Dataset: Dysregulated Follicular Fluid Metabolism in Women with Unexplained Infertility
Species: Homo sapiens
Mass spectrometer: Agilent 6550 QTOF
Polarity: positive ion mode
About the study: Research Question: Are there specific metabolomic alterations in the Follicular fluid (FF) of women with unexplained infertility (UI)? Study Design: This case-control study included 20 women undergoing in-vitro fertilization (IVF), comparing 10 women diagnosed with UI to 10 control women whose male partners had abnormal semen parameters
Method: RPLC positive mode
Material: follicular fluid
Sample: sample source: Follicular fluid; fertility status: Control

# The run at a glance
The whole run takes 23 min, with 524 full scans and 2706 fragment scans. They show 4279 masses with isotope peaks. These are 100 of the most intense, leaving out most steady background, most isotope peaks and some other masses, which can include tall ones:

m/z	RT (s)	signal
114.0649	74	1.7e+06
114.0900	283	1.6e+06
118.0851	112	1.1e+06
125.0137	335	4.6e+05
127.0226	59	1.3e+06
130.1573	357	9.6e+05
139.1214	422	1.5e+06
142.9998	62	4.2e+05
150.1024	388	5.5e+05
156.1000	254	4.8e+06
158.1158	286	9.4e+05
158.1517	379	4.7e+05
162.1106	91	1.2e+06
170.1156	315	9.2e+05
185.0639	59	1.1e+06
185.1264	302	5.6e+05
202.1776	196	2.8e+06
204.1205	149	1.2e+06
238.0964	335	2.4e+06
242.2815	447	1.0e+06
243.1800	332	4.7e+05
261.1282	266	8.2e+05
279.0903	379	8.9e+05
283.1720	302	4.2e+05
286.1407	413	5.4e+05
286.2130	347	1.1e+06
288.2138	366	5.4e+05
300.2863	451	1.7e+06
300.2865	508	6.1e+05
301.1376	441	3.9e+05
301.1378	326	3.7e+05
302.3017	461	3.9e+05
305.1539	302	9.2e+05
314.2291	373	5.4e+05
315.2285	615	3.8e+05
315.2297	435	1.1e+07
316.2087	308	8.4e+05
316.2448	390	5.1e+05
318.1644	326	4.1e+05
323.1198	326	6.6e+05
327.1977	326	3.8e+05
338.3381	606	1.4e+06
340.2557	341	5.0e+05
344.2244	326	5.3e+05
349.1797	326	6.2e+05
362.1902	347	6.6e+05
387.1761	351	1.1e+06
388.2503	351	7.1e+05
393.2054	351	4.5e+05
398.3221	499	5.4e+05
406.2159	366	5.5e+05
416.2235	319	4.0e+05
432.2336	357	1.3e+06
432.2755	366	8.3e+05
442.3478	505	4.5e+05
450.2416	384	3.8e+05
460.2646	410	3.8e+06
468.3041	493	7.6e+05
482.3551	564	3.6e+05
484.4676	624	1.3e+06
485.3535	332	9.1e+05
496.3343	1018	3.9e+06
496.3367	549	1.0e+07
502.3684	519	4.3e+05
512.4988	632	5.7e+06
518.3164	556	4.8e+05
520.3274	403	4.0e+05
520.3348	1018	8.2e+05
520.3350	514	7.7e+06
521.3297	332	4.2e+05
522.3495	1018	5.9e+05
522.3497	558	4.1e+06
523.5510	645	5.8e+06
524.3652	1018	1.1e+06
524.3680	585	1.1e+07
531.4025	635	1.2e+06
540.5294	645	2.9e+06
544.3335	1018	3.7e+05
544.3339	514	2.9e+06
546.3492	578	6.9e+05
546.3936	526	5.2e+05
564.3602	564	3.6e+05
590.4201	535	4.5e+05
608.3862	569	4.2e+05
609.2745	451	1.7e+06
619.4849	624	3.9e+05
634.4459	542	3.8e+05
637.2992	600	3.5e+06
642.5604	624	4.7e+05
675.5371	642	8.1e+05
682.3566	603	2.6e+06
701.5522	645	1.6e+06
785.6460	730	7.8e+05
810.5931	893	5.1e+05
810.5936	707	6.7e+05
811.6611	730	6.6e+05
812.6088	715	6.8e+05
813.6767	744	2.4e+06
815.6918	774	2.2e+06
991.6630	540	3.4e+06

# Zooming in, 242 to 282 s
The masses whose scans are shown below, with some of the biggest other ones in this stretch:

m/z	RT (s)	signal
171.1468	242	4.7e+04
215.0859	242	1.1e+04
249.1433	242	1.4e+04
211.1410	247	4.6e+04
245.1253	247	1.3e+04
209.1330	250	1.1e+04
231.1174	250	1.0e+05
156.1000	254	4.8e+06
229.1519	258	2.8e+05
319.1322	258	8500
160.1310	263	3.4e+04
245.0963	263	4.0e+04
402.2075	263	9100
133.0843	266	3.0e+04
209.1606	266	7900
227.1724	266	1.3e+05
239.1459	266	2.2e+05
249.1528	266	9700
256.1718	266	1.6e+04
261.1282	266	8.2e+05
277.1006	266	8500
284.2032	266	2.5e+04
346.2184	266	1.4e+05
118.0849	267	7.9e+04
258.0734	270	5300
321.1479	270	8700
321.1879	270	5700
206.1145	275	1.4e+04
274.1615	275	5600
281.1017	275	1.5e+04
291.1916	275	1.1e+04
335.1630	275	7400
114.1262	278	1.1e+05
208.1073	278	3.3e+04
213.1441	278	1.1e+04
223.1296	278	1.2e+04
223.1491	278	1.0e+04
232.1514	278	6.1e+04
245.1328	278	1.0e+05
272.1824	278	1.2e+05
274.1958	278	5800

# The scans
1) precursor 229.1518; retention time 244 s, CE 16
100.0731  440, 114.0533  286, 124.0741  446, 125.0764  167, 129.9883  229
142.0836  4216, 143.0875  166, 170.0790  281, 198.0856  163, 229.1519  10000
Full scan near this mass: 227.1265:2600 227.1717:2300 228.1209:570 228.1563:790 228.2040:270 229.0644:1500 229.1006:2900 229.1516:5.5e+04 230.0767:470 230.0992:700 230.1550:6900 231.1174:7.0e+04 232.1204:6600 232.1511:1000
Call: Composition C11H21N2O3+; not identified further. A better scan would help confirm this.

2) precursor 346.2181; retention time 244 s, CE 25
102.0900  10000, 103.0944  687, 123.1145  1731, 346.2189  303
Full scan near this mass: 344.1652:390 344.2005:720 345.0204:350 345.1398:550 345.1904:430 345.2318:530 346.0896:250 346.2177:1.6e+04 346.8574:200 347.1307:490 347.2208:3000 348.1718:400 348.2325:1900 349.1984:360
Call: Ranked ion formulas (unconfirmed): C17H32NO6+ 0.19.

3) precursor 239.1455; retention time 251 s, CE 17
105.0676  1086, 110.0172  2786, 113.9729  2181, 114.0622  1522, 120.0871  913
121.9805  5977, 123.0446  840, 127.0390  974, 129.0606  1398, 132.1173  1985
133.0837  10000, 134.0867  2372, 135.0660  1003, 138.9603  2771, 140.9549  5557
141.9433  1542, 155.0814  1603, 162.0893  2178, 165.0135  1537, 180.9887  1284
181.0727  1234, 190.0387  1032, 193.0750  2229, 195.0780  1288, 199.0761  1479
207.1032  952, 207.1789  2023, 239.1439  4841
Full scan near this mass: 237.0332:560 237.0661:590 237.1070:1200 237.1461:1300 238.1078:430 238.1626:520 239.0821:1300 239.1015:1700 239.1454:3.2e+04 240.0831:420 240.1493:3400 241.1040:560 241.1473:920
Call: Ion formula probably C13H20NO3+. The selected precursor is its M+1 isotope peak.

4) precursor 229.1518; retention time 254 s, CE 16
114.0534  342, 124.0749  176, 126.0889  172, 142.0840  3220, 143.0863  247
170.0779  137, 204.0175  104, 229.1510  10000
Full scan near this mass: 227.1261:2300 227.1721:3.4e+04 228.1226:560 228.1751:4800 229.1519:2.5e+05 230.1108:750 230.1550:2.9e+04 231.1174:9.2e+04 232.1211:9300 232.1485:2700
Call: Low-mass fragments fit 114.0534 C5H8NO2+.

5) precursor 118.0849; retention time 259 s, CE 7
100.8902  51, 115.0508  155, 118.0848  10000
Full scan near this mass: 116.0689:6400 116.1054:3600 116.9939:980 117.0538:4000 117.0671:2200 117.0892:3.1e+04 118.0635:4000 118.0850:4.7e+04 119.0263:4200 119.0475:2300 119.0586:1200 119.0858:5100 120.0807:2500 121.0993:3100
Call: Ion formula probably C5H12NO2+. A better scan would help confirm this.

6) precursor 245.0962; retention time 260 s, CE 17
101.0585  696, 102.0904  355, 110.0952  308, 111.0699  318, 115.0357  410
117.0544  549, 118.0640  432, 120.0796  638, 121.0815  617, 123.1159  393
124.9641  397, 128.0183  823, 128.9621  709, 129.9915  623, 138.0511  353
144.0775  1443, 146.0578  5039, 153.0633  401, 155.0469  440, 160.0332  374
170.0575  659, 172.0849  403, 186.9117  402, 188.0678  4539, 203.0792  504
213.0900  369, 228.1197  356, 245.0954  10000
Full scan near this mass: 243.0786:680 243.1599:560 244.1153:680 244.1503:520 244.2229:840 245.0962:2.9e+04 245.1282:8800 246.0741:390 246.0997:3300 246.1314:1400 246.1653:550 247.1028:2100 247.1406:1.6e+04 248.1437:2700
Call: Low-mass fragments fit 172.0849 C10H10N3+, 123.1159 C9H15+, 120.0796 C8H10N+, 117.0544 C5H9O3+.

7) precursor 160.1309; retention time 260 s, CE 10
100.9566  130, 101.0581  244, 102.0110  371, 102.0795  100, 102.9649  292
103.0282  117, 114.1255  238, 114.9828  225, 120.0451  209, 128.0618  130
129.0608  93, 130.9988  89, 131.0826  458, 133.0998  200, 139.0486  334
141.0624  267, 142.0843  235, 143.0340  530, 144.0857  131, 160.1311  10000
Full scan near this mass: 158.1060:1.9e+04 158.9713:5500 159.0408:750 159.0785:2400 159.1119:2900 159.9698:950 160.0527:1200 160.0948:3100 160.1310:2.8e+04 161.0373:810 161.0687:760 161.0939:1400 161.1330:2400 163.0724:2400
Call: Losses from the precursor: CH2O2 to 114.1255, C3H9N to 101.0581.

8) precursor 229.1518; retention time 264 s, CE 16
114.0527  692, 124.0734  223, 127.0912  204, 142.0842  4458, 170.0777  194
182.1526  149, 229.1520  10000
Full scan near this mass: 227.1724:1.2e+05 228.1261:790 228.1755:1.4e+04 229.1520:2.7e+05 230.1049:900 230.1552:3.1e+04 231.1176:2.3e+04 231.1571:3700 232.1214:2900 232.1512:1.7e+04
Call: [M+H]+ of C11H20N2O3; best candidate, uncertain: Tmap, CC(C(=O)N1CCCC1C(=O)[O-])[N+](C)(C)C. A better scan would help confirm this.
Peaks: 229.1520 C11H21N2O3+ precursor; 142.0842 C7H12NO2+ loss of C4H9NO
Ranked candidates for C11H20N2O3 [M+H]+: Tmap, CC(C(=O)N1CCCC1C(=O)[O-])[N+](C)(C)C, p=66%; other, p=34%

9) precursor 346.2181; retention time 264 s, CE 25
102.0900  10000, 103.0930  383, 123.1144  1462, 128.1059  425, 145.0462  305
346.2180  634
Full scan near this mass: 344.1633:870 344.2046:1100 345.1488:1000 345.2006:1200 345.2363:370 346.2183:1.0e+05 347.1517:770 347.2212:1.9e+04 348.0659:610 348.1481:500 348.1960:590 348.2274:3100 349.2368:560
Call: Likely formula C17H31NO6 ([M+H]+, ion C17H32NO6+).
Peaks: 346.2180 C17H32NO6+ precursor; 128.1059 C7H14NO+; 102.0900 C5H12NO+
Ranked candidates for C17H31NO6 [M+H]+: CC1(C)CC(OC(=O)CCC(=O)OCCO)CC(C)(C)N1CCO (in silico), p=16%; CC1(C)CC(OCCOC(=O)CCC(=O)O)CC(C)(C)N1CCO (in silico), p=5%; other, p=79%

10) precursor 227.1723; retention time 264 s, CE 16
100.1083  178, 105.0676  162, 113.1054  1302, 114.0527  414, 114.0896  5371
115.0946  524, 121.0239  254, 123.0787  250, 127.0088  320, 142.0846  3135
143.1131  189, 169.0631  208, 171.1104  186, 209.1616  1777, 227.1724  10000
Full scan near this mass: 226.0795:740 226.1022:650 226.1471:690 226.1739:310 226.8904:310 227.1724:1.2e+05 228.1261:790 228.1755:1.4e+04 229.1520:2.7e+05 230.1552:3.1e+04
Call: Composition C12H23N2O2+; not identified further. A better scan would help confirm this.
Peaks: 227.1724 C12H23N2O2+ precursor; 142.0846 C7H12NO2+ loss of C5H11N; 123.0787 C8H11O+ loss of C4H12N2O; 114.0896 C6H12NO+ loss of C6H11NO; 113.1054 C6H13N2+ loss of C6H10O2

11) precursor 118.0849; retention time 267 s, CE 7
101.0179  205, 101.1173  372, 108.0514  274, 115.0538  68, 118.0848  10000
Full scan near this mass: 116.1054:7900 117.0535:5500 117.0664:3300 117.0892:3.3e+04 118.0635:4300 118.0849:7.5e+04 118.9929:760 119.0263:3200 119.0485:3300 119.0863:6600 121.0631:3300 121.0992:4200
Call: Ion formula probably C5H12NO2+.

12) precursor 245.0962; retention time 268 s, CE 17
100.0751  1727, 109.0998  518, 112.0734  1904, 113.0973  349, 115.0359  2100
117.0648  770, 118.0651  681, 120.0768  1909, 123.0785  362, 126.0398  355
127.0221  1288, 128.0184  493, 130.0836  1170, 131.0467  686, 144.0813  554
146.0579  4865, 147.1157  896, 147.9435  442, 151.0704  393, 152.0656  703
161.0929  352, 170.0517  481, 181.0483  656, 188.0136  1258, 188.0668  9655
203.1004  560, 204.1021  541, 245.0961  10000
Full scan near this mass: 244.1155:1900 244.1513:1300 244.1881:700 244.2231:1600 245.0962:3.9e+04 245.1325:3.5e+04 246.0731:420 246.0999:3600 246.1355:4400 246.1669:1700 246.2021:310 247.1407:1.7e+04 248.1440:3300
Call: Low-mass fragments fit 117.0648 C4H9N2O2+, 100.0751 C5H10NO+.

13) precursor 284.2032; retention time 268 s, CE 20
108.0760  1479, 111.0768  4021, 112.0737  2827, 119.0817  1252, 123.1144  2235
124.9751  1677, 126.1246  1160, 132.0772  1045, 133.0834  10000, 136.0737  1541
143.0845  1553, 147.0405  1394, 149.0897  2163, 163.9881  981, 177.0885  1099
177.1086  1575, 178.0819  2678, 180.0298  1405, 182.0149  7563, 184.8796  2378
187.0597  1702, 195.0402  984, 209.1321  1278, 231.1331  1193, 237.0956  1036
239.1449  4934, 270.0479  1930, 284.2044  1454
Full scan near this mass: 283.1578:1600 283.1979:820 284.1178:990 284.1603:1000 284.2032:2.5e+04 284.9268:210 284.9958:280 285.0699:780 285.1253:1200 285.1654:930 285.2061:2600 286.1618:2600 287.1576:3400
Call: Losses from the precursor: C2H7N to 239.1449.

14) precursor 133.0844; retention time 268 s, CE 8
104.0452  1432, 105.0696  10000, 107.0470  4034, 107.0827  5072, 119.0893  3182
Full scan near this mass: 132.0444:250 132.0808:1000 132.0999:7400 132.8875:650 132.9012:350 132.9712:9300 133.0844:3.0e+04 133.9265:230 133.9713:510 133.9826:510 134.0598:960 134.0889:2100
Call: Composition C6H13O3+; not identified further. Possibly formed in the source.

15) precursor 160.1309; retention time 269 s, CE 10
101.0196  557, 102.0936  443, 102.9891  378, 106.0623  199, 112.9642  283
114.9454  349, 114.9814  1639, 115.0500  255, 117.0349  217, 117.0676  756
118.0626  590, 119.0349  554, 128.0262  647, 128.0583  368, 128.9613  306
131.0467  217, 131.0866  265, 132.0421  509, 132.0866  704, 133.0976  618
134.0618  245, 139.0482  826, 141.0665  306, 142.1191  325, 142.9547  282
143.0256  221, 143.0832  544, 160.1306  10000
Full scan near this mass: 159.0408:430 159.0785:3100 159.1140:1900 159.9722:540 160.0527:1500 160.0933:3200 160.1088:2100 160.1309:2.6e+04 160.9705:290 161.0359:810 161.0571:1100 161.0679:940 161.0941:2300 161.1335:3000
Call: Unknown.

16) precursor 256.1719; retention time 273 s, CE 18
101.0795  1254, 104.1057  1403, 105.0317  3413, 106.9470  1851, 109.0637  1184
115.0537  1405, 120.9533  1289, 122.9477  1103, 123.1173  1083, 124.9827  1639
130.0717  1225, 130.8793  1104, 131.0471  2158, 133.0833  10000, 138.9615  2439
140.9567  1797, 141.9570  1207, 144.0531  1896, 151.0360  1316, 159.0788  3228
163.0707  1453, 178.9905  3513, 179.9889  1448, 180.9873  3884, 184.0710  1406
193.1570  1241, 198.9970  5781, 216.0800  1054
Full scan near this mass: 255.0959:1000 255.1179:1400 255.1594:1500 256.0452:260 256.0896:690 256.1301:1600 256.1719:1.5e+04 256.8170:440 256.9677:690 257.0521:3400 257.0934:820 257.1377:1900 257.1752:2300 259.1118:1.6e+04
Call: Low-mass fragments fit 104.1057 C5H14NO+.

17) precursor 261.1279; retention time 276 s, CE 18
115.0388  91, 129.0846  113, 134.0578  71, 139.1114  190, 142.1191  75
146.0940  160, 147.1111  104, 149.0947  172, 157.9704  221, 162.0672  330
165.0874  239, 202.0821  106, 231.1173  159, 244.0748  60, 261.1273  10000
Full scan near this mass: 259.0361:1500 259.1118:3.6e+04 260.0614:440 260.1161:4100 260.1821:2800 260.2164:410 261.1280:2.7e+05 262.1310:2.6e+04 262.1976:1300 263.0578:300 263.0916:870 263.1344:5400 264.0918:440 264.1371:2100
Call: Losses from the precursor: CH2O to 231.1173. Low-mass fragments fit 139.1114 C9H15O+, 115.0388 C5H7O3+.

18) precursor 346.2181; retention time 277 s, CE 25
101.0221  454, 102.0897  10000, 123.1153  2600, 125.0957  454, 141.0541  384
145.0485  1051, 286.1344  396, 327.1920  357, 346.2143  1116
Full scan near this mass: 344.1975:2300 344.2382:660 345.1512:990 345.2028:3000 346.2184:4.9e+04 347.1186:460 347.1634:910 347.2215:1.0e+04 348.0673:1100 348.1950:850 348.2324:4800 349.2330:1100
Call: Likely formula C17H31NO6 ([M+H]+, ion C17H32NO6+).
Peaks: 145.0485 C6H9O4+; 125.0957 C8H13O+; 123.1153 C9H15+; 102.0897 C5H12NO+; 101.0221 C4H5O3+
Ranked candidates for C17H31NO6 [M+H]+: CC1(C)CC(OC(=O)CCC(=O)OCCO)CC(C)(C)N1CCO (in silico), p=16%; CC1(C)CC(OCCOC(=O)CCC(=O)O)CC(C)(C)N1CCO (in silico), p=5%; other, p=79%

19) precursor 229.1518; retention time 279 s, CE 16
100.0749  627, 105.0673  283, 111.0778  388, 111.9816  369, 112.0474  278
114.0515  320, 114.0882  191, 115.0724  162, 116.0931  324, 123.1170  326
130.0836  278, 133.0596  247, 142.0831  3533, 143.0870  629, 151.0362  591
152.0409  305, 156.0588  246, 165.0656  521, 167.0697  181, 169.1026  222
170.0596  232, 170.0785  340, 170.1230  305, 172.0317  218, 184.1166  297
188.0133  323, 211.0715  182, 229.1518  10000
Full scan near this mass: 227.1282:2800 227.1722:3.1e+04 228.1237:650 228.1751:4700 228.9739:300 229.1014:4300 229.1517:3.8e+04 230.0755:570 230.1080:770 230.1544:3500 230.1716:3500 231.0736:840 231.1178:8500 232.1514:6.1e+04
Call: Composition C11H21N2O3+; not identified further. A better scan would help confirm this.

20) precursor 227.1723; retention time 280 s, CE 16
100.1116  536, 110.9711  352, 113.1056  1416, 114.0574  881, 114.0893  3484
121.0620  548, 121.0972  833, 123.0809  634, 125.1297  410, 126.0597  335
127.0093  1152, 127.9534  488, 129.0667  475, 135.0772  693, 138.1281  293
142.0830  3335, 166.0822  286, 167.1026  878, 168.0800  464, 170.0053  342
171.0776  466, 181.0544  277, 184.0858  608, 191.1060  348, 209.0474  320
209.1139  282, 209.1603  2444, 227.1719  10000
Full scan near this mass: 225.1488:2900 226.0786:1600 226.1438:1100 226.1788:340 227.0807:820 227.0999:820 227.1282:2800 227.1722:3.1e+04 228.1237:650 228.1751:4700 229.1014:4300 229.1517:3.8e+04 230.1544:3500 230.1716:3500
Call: Possibly a dimer of the ion at 114.0893. Low-mass fragments fit 113.1056 C6H13N2+, 100.1116 C6H14N+.

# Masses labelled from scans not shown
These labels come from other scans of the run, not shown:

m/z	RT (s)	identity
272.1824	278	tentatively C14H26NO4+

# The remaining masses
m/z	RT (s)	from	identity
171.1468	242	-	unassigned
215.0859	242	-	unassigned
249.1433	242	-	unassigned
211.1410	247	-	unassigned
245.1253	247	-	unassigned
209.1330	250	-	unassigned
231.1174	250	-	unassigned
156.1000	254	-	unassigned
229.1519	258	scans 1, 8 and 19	tentatively Tmap, C11H20N2O3 [M+H]+
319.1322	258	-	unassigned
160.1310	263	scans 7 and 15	unassigned
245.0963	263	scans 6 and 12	unassigned
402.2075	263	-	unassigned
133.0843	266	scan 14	probably C6H13O3+
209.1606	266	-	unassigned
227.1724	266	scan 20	unassigned
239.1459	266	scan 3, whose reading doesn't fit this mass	likely a PEG-type polymer or detergent, one of a series with steps of C2H4O
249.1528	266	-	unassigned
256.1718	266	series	likely a PEG-type polymer or detergent, one of a series with steps of C2H4O
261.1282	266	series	likely a PEG-type polymer or detergent, one of a series with steps of C2H4O
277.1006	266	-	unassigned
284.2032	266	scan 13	unassigned
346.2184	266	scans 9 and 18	probably C17H31NO6 [M+H]+
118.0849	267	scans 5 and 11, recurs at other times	tentatively C5H12NO2+ (perhaps background, or a peak's tail)
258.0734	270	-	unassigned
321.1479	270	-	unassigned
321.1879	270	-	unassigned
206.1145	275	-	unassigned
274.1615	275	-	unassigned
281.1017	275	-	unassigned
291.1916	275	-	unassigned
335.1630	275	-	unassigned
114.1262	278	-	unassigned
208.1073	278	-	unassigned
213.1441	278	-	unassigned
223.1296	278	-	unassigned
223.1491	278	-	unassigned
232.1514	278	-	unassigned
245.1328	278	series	likely a PEG-type polymer or detergent, one of a series with steps of C2H4O
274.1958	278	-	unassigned